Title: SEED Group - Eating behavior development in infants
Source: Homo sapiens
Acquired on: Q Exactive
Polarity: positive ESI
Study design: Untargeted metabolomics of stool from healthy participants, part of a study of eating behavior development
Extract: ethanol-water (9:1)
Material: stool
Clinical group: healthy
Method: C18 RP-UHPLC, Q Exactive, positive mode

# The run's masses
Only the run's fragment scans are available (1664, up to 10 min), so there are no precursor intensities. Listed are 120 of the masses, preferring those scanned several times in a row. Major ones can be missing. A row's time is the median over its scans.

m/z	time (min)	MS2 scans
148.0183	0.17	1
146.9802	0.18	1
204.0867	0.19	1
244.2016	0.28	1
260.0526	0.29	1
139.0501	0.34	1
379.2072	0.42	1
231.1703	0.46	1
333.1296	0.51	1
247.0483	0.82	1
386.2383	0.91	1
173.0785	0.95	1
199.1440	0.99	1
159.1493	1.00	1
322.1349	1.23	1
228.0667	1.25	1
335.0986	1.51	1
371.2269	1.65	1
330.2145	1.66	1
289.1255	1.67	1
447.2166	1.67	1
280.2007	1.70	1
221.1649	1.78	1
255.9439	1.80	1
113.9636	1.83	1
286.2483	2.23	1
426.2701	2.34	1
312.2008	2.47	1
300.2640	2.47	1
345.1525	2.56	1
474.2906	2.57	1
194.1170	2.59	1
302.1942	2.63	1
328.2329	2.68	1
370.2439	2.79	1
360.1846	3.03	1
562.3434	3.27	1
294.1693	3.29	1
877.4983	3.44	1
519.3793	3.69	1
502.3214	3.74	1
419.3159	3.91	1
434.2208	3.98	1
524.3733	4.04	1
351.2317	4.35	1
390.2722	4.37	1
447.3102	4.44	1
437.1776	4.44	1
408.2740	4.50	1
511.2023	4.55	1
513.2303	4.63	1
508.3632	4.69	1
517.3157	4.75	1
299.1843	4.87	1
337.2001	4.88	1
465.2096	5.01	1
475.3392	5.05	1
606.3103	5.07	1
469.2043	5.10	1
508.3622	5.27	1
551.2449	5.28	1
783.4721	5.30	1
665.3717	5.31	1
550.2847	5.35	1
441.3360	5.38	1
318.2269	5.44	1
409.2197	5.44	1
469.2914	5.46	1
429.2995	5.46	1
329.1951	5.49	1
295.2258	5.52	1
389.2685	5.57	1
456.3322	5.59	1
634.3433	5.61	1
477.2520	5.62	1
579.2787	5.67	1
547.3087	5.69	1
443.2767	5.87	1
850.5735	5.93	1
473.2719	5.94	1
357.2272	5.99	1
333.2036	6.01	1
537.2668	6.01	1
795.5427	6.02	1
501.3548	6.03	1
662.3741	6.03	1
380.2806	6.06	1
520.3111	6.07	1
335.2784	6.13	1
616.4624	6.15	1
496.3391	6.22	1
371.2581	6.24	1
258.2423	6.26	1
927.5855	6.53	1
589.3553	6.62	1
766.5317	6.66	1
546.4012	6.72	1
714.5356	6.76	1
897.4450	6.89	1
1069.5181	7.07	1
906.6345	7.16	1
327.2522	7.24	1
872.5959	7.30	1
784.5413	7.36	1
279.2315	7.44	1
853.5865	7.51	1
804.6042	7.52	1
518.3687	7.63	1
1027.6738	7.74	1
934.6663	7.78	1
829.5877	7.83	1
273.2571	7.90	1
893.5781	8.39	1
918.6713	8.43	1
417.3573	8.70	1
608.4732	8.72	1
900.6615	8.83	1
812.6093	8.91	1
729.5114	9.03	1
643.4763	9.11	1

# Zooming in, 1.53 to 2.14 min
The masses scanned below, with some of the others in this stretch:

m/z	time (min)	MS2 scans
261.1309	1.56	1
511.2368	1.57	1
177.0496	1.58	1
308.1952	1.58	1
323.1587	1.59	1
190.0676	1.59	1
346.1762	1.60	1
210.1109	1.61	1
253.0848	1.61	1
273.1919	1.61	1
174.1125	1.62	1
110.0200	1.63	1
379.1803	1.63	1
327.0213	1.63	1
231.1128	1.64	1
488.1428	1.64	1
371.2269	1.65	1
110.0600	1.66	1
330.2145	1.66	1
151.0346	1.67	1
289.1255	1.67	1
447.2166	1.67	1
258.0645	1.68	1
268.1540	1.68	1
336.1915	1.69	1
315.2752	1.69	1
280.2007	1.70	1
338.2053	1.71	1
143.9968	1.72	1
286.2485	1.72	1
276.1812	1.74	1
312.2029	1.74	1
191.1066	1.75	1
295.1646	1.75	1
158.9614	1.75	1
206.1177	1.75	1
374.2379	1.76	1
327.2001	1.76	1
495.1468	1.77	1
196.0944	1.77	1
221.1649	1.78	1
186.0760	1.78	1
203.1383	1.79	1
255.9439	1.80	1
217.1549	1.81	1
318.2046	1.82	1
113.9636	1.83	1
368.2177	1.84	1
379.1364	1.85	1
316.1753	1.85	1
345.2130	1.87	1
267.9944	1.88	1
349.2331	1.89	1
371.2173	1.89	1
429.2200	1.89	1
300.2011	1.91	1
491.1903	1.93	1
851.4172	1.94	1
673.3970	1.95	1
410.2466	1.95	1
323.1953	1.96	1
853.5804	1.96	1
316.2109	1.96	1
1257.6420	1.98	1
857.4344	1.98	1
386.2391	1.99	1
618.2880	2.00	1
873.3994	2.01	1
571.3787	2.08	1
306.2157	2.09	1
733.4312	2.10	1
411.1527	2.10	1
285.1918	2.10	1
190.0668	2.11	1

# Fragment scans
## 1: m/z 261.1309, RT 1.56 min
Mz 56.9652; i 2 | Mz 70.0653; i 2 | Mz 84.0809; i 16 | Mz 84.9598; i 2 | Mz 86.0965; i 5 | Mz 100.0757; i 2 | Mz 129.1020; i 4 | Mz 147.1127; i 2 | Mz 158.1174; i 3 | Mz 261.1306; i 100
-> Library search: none. No confident formula. Small ions: 100.0757 C5H10NO+, 86.0965 C5H12N+, 84.0809 C5H10N+, 70.0653 C4H8N+. Often a marker: 86.0965 (leucine or isoleucine immonium), 84.0809 (lysine or pipecolate immonium); isomers are possible.

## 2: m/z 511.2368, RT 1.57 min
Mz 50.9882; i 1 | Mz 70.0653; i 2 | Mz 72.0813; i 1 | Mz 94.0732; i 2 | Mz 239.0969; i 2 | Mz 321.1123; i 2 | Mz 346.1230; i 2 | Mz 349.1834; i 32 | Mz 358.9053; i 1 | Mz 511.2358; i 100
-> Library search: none. No confident formula. Precursor loses C6H10O5 to 349.1834. Small ions: 70.0653 C4H8N+.

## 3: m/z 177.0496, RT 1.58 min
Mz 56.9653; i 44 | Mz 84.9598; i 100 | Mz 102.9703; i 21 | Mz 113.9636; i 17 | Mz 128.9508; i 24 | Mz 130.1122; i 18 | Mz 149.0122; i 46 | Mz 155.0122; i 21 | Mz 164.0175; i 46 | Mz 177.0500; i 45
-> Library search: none. No confident formula.

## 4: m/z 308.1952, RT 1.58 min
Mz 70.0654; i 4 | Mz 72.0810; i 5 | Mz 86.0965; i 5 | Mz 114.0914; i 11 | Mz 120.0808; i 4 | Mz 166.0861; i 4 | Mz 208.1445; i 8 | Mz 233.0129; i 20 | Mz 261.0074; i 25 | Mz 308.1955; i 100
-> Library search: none. No confident formula. Small ions: 120.0808 C8H10N+, 114.0914 C6H12NO+, 86.0965 C5H12N+, 72.0810 C4H10N+, 70.0654 C4H8N+. Often a marker: 120.0808 (phenylalanine immonium), 86.0965 (leucine or isoleucine immonium), 70.0654 (proline immonium); isomers are possible.

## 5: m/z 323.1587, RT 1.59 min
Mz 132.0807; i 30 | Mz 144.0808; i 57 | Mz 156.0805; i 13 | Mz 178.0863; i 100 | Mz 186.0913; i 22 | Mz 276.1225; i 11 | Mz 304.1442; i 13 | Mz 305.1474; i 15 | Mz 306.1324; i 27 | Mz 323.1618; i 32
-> Likely formula C16H22N2O5 ([M+H]+, ion C16H23N2O5+). A better scan would help confirm this.
Annotated peaks:
  132.0807 C9H10N+
  144.0808 C10H10N+
  156.0805 C11H10N+
  178.0863 C10H12NO2+
  186.0913 C12H12NO+
  276.1225 C15H18NO4+ (loss of CH5NO)
  306.1324 C16H20NO5+ (loss of NH3)
  323.1618 C16H23N2O5+ (precursor)

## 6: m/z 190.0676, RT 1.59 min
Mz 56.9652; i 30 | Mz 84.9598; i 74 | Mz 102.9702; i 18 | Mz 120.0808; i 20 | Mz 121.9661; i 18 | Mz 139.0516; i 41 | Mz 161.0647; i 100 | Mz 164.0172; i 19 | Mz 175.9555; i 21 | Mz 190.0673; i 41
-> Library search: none. No confident formula.

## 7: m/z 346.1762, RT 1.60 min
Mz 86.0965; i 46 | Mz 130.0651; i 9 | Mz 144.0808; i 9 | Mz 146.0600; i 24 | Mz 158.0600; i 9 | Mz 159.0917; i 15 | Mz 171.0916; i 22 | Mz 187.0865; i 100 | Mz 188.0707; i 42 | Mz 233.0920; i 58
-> Likely formula C18H23N3O4 ([M+H]+, ion C18H24N3O4+). Class: Carboxylic acids and derivatives.
Annotated peaks:
  86.0965 C5H12N+
  130.0651 C9H8N+
  144.0808 C10H10N+
  146.0600 C9H8NO+
  158.0600 C10H8NO+
  159.0917 C10H11N2+
  171.0916 C11H11N2+
  187.0865 C11H11N2O+
  188.0707 C11H10NO2+
  233.0920 C12H13N2O3+

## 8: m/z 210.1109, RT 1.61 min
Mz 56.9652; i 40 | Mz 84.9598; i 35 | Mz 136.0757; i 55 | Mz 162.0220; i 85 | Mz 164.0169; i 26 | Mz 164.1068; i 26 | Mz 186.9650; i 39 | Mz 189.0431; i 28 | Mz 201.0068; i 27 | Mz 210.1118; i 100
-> Likely formula C11H15NO3 ([M+H]+, ion C11H16NO3+).

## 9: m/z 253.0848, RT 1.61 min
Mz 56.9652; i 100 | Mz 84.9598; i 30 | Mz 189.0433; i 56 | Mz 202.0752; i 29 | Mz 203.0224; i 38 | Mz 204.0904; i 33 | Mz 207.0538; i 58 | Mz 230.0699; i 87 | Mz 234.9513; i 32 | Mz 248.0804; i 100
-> Likely calcium adduct ion: CaC10H17N2O3+.

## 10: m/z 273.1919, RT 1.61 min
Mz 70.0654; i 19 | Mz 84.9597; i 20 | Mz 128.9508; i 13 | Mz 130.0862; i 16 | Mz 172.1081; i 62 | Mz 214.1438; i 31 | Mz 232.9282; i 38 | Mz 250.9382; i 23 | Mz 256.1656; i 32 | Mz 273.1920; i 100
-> Ion formula probably C12H25N4O3+.
Annotated peaks:
  70.0654 C4H8N+
  130.0862 C6H12NO2+
  172.1081 C7H14N3O2+
  214.1438 C11H20NO3+ (loss of CH5N3)
  256.1656 C12H22N3O3+ (loss of NH3)
  273.1920 C12H25N4O3+ (precursor)

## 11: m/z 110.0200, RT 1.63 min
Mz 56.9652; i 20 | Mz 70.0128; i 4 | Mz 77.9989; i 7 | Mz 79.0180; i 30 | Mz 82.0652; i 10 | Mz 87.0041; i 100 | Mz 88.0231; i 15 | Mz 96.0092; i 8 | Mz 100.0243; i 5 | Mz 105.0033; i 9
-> Reads as inorganic or metal-containing ion. A better scan would help confirm this.

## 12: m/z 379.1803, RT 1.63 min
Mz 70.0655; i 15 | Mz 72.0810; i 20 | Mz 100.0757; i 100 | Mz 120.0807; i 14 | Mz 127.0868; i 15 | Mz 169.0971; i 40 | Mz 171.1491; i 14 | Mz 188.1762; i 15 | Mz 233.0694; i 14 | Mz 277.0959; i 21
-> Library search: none. No confident formula. Small ions: 127.0868 C6H11N2O+, 120.0807 C8H10N+, 100.0757 C5H10NO+, 72.0810 C4H10N+, 70.0655 C4H8N+.

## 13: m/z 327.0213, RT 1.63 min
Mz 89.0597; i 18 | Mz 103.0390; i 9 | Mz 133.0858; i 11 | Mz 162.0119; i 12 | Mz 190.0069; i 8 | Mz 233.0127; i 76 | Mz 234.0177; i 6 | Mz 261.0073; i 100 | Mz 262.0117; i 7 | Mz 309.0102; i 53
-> [M+H]+ of C11H10N4O4S2; best candidate, uncertain: Hirudonucleodisulfide b, CSc1c(C(O)CO)sc2nc3[nH]c(=O)[nH]c(=O)c3nc12.
Structure candidates for C11H10N4O4S2 [M+H]+, most likely first:
  Hirudonucleodisulfide b, CSc1c(C(O)CO)sc2nc3[nH]c(=O)[nH]c(=O)c3nc12 68%
  not listed 32%
Annotated peaks:
  103.0390 C4H7O3+
  162.0119 C7H4N3S+
  233.0127 C9H5N4O2S+ (loss of C2H6O2S)
  309.0102 C11H9N4O3S2+ (loss of H2O)

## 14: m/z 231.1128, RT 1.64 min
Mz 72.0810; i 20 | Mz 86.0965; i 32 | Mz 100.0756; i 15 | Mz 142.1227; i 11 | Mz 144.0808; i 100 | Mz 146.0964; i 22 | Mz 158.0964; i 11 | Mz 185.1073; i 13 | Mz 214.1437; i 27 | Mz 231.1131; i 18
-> Likely formula C13H14N2O2 ([M+H]+, ion C13H15N2O2+).
Structure candidates for C13H14N2O2 [M+H]+, most likely first:
  CN1Cc2[nH]c3ccccc3c2CC1C(=O)O 15%
  Cc1cccc2c3c([nH]c12)CNC(C(=O)O)C3 6%
  Cc1ccc2[nH]c3c(c2c1)CC(C(=O)O)NC3 5%
  not listed 74%
Annotated peaks:
  72.0810 C4H10N+
  100.0756 C5H10NO+
  144.0808 C10H10N+ (loss of C3H5NO2)
  146.0964 C10H12N+ (loss of C3H3NO2)
  158.0964 C11H12N+ (loss of C2H3NO2)
  185.1073 C12H13N2+ (loss of CH2O2)
  231.1131 C13H15N2O2+ (precursor)

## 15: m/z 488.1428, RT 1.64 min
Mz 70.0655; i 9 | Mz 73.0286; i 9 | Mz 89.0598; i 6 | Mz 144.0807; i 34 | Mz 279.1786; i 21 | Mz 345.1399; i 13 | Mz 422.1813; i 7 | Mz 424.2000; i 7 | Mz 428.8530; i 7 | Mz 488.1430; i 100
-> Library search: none. No confident formula. Small ions: 144.0807 C10H10N+, 89.0598 C4H9O2+, 73.0286 C3H5O2+, 70.0655 C4H8N+. Often a marker: 89.0598 (polyethylene glycol unit), 70.0655 (proline immonium); isomers are possible.

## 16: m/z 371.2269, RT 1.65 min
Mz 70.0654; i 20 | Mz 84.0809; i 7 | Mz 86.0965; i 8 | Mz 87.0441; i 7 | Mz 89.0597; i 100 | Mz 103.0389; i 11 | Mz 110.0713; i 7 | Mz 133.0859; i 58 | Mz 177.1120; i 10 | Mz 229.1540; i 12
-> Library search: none. No confident formula. Small ions: 103.0389 C4H7O3+, 89.0597 C4H9O2+, 87.0441 C4H7O2+, 86.0965 C5H12N+, 84.0809 C5H10N+, 70.0654 C4H8N+. Often a marker: 89.0597 (polyethylene glycol unit), 70.0654 (proline immonium); isomers are possible.

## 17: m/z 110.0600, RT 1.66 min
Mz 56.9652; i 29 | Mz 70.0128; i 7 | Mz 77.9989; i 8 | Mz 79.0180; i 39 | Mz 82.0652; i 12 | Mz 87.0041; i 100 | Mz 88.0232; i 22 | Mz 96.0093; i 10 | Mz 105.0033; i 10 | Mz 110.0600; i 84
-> Ion formula C6H8NO+; adduct and structure open. Possibly formed in the source. Some main peaks are unassigned, so the spectrum may be mixed.

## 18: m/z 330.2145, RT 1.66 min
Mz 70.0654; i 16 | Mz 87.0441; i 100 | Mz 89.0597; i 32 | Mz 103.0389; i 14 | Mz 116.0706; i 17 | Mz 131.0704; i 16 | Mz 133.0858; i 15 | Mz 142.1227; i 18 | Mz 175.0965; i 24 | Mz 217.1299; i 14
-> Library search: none. No confident formula. Small ions: 142.1227 C8H16NO+, 116.0706 C5H10NO2+, 103.0389 C4H7O3+, 89.0597 C4H9O2+, 87.0441 C4H7O2+, 70.0654 C4H8N+. Often a marker: 89.0597 (polyethylene glycol unit), 70.0654 (proline immonium); isomers are possible.

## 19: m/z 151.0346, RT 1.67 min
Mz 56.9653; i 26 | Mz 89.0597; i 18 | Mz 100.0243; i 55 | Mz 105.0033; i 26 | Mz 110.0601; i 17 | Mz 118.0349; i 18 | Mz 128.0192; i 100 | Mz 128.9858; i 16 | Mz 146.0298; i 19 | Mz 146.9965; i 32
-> Likely magnesium adduct ion: MgC5H7N2O2+. A better scan would help confirm this.

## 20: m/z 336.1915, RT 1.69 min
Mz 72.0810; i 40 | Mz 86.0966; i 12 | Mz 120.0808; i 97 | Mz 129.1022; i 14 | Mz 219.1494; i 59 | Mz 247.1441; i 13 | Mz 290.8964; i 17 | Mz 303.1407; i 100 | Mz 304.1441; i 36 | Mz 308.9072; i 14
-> Ion formula C17H26N3O4+; adduct and structure open.
Annotated peaks:
  72.0810 C4H10N+
  86.0966 C5H12N+
  120.0808 C8H10N+
  129.1022 C6H13N2O+
  219.1494 C13H19N2O+
  247.1441 C14H19N2O2+ (loss of C3H7NO2)

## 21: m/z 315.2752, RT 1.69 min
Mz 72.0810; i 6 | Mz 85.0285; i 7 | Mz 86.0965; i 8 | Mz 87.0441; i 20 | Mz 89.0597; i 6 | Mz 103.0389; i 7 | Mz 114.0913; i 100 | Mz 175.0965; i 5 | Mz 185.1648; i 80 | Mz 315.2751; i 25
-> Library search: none. Tentative formulas, best first: C16H35N4O2+ 0.80. The first would be C16H34N4O2 as [M+H]+. Under C16H35N4O2+: peaks explained: 185.1648 C10H21N2O+, 114.0913 C6H12NO+, 87.0441 C4H7O2+, 86.0965 C5H12N+, 85.0285 C4H5O2+, 72.0810 C4H10N+.

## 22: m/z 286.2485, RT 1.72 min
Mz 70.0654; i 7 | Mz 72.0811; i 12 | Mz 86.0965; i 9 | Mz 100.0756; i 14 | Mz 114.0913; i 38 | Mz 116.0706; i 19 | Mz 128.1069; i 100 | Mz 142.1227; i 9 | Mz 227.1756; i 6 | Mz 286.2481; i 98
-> Likely formula C15H31N3O2 ([M+H]+, ion C15H32N3O2+).
Structure candidates for C15H31N3O2 [M+H]+, most likely first:
  CCCC(=O)NCCCCNCCCNC(=O)CCC (in silico) 9%
  CC(C)C(=O)NCCCCNCCCNC(=O)C(C)C (in silico) 6%
  not listed 85%
Annotated peaks:
  70.0654 C4H8N+
  72.0811 C4H10N+
  86.0965 C5H12N+
  100.0756 C5H10NO+
  114.0913 C6H12NO+
  116.0706 C5H10NO2+
  128.1069 C7H14NO+
  142.1227 C8H16NO+
  227.1756 C12H23N2O2+ (loss of C3H9N)
  286.2481 C15H32N3O2+ (precursor)

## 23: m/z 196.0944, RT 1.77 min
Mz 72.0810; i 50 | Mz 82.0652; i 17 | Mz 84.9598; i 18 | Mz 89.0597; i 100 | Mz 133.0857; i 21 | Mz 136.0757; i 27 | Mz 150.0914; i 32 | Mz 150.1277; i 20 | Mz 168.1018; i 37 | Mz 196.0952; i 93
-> Likely formula C8H15NO3 ([M+Na]+, ion C8H15NNaO3+). Class: Carboxylic acids and derivatives. Another ion of the same compound would help confirm this.
Annotated peaks:
  72.0810 C4H10N+
  82.0652 C5H8N+
  89.0597 C4H9O2+
  136.0757 C8H10NO+
  196.0952 C8H15NNaO3+ (precursor)

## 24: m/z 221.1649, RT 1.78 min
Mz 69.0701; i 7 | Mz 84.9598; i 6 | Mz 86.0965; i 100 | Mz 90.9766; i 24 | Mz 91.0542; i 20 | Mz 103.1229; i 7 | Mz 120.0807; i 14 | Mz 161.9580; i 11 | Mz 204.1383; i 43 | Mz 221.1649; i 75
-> Likely formula C13H20N2O ([M+H]+, ion C13H21N2O+). Class: Benzene and substituted derivatives.
Structure candidates for C13H20N2O [M+H]+, most likely first:
  N-(5-aminopentyl)-2-phenylacetamide, NCCCCCNC(=O)Cc1ccccc1 (in silico) 22%
  not listed 78%
Annotated peaks:
  69.0701 C5H9+
  86.0965 C5H12N+
  91.0542 C7H7+
  103.1229 C5H15N2+
  120.0807 C8H10N+
  204.1383 C13H18NO+ (loss of NH3)
  221.1649 C13H21N2O+ (precursor)

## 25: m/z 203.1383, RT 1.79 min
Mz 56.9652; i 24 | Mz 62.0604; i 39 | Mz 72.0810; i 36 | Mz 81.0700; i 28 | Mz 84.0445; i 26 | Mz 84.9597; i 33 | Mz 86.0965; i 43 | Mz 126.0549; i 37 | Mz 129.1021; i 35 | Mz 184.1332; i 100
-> Likely formula C9H18N2O3 ([M+H]+, ion C9H19N2O3+). A better scan would help confirm this.
Annotated peaks:
  62.0604 C2H8NO+
  72.0810 C4H10N+
  81.0700 C6H9+
  84.0445 C4H6NO+
  86.0965 C5H12N+
  126.0549 C6H8NO2+
  129.1021 C6H13N2O+ (loss of C3H6O2)

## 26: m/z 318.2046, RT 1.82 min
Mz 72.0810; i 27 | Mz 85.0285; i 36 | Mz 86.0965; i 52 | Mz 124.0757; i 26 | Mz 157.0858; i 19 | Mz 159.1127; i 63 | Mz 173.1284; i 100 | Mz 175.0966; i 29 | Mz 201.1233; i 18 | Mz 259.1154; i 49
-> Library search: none. No confident formula. Small ions: 124.0757 C7H10NO+, 86.0965 C5H12N+, 85.0285 C4H5O2+, 72.0810 C4H10N+. Often a marker: 86.0965 (leucine or isoleucine immonium); isomers are possible.

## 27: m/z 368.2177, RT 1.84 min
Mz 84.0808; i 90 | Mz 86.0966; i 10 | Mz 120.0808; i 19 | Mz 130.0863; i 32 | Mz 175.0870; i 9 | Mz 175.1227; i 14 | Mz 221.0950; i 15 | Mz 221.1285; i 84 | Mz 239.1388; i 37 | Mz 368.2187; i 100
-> C18H30N3O5+ fits the precursor's mass; [M+H]+ of C18H29N3O5. Structure not assigned.
Annotated peaks:
  84.0808 C5H10N+
  86.0966 C5H12N+
  120.0808 C8H10N+
  130.0863 C6H12NO2+
  175.0870 C10H11N2O+
  175.1227 C11H15N2+
  221.0950 C16H13O+
  221.1285 C12H17N2O2+
  239.1388 C12H19N2O3+
  368.2187 C18H30N3O5+ (precursor)

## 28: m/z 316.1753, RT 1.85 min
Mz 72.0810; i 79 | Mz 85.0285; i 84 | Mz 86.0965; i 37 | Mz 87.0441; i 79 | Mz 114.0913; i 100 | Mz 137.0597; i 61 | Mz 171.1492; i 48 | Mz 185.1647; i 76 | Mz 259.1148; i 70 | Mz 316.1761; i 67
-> acylcarnitine; CAR 8:2;O2; C15H25NO6; [M+H]+.
Annotated peaks:
  72.0810 C4H10N+
  85.0285 C4H5O2+
  86.0965 C5H12N+
  87.0441 C4H7O2+
  114.0913 C6H12NO+
  137.0597 C8H9O2+
  316.1761 C15H26NO6+ (precursor)

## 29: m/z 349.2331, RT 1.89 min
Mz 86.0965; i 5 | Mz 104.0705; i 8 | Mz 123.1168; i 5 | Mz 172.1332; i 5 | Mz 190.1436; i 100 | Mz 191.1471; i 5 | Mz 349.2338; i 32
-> Likely formula C16H32N2O6 ([M+H]+, ion C16H33N2O6+). Class: Carboxylic acids and derivatives.
Annotated peaks:
  86.0965 C5H12N+
  104.0705 C4H10NO2+
  123.1168 C9H15+
  172.1332 C9H18NO2+
  190.1436 C9H20NO3+
  349.2338 C16H33N2O6+ (precursor)

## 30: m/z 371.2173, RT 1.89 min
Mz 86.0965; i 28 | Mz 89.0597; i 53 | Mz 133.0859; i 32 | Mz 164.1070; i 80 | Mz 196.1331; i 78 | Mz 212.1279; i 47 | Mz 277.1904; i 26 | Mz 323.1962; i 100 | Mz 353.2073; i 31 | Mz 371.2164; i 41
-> Ion formula probably C18H31N2O6+.
Annotated peaks:
  86.0965 C5H12N+
  89.0597 C4H9O2+
  164.1070 C10H14NO+
  196.1331 C11H18NO2+
  212.1279 C11H18NO3+
  277.1904 C16H25N2O2+ (loss of C2H6O4)
  323.1962 C17H27N2O4+ (loss of CH4O2)
  353.2073 C18H29N2O5+ (loss of H2O)
  371.2164 C18H31N2O6+ (precursor)

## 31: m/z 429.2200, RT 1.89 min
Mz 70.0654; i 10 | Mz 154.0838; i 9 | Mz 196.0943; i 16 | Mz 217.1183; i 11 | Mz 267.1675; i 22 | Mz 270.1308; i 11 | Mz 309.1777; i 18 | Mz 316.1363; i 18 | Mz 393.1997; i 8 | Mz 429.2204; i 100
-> Likely formula C18H34N2O8 ([M+Na]+, ion C18H34N2NaO8+). Class: Carboxylic acids and derivatives.
Annotated peaks:
  70.0654 C4H8N+
  154.0838 C6H13NNaO2+
  196.0943 C8H15NNaO3+
  217.1183 C9H17N2O4+
  267.1675 C12H24N2NaO3+
  270.1308 C11H21NNaO5+
  309.1777 C14H26N2NaO4+
  316.1363 C12H23NNaO7+
  429.2204 C18H34N2NaO8+ (precursor)

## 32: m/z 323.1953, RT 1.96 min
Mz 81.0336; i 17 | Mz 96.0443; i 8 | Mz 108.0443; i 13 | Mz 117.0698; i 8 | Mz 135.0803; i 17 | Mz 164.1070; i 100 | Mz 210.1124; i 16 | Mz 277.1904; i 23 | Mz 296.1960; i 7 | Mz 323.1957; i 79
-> Ion formula C17H27N2O4+; adduct and structure open. Class: Carboxylic acids and derivatives.
Annotated peaks:
  81.0336 C5H5O+
  96.0443 C5H6NO+
  108.0443 C6H6NO+
  117.0698 C9H9+
  135.0803 C9H11O+
  164.1070 C10H14NO+
  210.1124 C11H16NO3+
  277.1904 C16H25N2O2+ (loss of CH2O2)
  323.1957 C17H27N2O4+ (precursor)

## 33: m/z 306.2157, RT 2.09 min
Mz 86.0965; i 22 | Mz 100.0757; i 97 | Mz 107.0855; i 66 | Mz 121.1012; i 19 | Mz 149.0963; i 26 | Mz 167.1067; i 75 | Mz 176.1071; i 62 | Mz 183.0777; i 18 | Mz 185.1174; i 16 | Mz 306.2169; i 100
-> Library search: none. Tentative formulas, best first: C17H28N3O2+ 0.42. Small ions: 121.1012 C9H13+, 107.0855 C8H11+, 100.0757 C5H10NO+, 86.0965 C5H12N+. Often a marker: 86.0965 (leucine or isoleucine immonium); isomers are possible.

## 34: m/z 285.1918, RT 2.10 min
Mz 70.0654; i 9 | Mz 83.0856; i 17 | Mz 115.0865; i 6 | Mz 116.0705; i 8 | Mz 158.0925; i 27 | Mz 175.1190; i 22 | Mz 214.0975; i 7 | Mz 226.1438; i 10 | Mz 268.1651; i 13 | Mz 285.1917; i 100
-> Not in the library, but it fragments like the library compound (CCCCCCCC(=O)NC(CCCNC(=N)N)C(=O)O) offset by -16.0313 = -CH4. Likely C13H24N4O3, observed as [M+H]+. The scaffold is a hypothesis.
Annotated peaks:
  70.0654 C4H8N+
  115.0865 C5H11N2O+
  116.0705 C5H10NO2+
  158.0925 C6H12N3O2+
  175.1190 C6H15N4O2+
  226.1438 C12H20NO3+ (loss of CH5N3)
  268.1651 C13H22N3O3+ (loss of NH3)
  285.1917 C13H25N4O3+ (precursor)

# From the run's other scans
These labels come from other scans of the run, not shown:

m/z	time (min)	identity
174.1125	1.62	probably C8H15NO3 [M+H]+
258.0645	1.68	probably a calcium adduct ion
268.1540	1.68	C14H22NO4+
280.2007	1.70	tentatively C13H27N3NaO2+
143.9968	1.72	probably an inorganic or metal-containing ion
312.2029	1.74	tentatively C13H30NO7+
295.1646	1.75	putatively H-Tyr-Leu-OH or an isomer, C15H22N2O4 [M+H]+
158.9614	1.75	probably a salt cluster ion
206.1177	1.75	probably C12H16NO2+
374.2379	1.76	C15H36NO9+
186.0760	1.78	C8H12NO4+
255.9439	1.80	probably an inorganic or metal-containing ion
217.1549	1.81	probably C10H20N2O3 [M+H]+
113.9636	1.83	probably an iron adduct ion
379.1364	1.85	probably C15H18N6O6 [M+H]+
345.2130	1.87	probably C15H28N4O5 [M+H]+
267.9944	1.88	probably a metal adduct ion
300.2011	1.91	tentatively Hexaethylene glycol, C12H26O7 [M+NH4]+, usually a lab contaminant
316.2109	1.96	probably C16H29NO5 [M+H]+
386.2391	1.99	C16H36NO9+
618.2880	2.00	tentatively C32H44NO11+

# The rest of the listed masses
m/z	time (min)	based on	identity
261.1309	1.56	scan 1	not assigned
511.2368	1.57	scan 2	not assigned
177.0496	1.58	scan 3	not assigned
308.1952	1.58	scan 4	not assigned
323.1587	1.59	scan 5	probably C16H22N2O5 [M+H]+
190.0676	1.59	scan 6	not assigned
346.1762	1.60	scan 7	probably C18H23N3O4 [M+H]+
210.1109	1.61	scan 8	probably C11H15NO3 [M+H]+
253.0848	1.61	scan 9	probably a calcium adduct ion
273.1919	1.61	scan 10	tentatively C12H25N4O3+
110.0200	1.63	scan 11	probably an inorganic or metal-containing ion
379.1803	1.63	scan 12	not assigned
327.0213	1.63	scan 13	tentatively Hirudonucleodisulfide b, C11H10N4O4S2 [M+H]+
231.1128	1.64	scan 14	probably C13H14N2O2 [M+H]+
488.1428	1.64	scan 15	not assigned
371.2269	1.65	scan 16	not assigned
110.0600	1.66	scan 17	probably C6H8NO+ (the spectrum may be mixed)
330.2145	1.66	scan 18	not assigned
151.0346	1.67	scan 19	probably a magnesium adduct ion
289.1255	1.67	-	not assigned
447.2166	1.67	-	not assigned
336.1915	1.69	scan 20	C17H26N3O4+
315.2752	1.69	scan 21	not assigned
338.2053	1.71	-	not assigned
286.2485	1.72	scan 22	probably C15H31N3O2 [M+H]+
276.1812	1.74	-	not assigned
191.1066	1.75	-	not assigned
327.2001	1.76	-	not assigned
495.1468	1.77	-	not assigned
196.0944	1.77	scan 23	probably C8H15NO3 [M+Na]+
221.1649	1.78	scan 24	probably C13H20N2O [M+H]+
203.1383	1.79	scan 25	probably C9H18N2O3 [M+H]+
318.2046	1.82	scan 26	not assigned
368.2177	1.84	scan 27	probably C18H29N3O5 [M+H]+
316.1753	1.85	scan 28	CAR 8:2;O2, C15H25NO6 [M+H]+
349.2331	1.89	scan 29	probably C16H32N2O6 [M+H]+
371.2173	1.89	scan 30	tentatively C18H31N2O6+
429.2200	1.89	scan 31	probably C18H34N2O8 [M+Na]+
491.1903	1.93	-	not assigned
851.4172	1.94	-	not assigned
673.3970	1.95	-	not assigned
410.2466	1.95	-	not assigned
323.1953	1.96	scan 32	C17H27N2O4+
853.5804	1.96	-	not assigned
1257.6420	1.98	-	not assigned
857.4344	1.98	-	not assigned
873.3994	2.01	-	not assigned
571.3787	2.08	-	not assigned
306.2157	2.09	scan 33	not assigned
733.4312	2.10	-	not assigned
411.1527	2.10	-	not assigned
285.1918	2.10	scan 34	probably C13H24N4O3 [M+H]+
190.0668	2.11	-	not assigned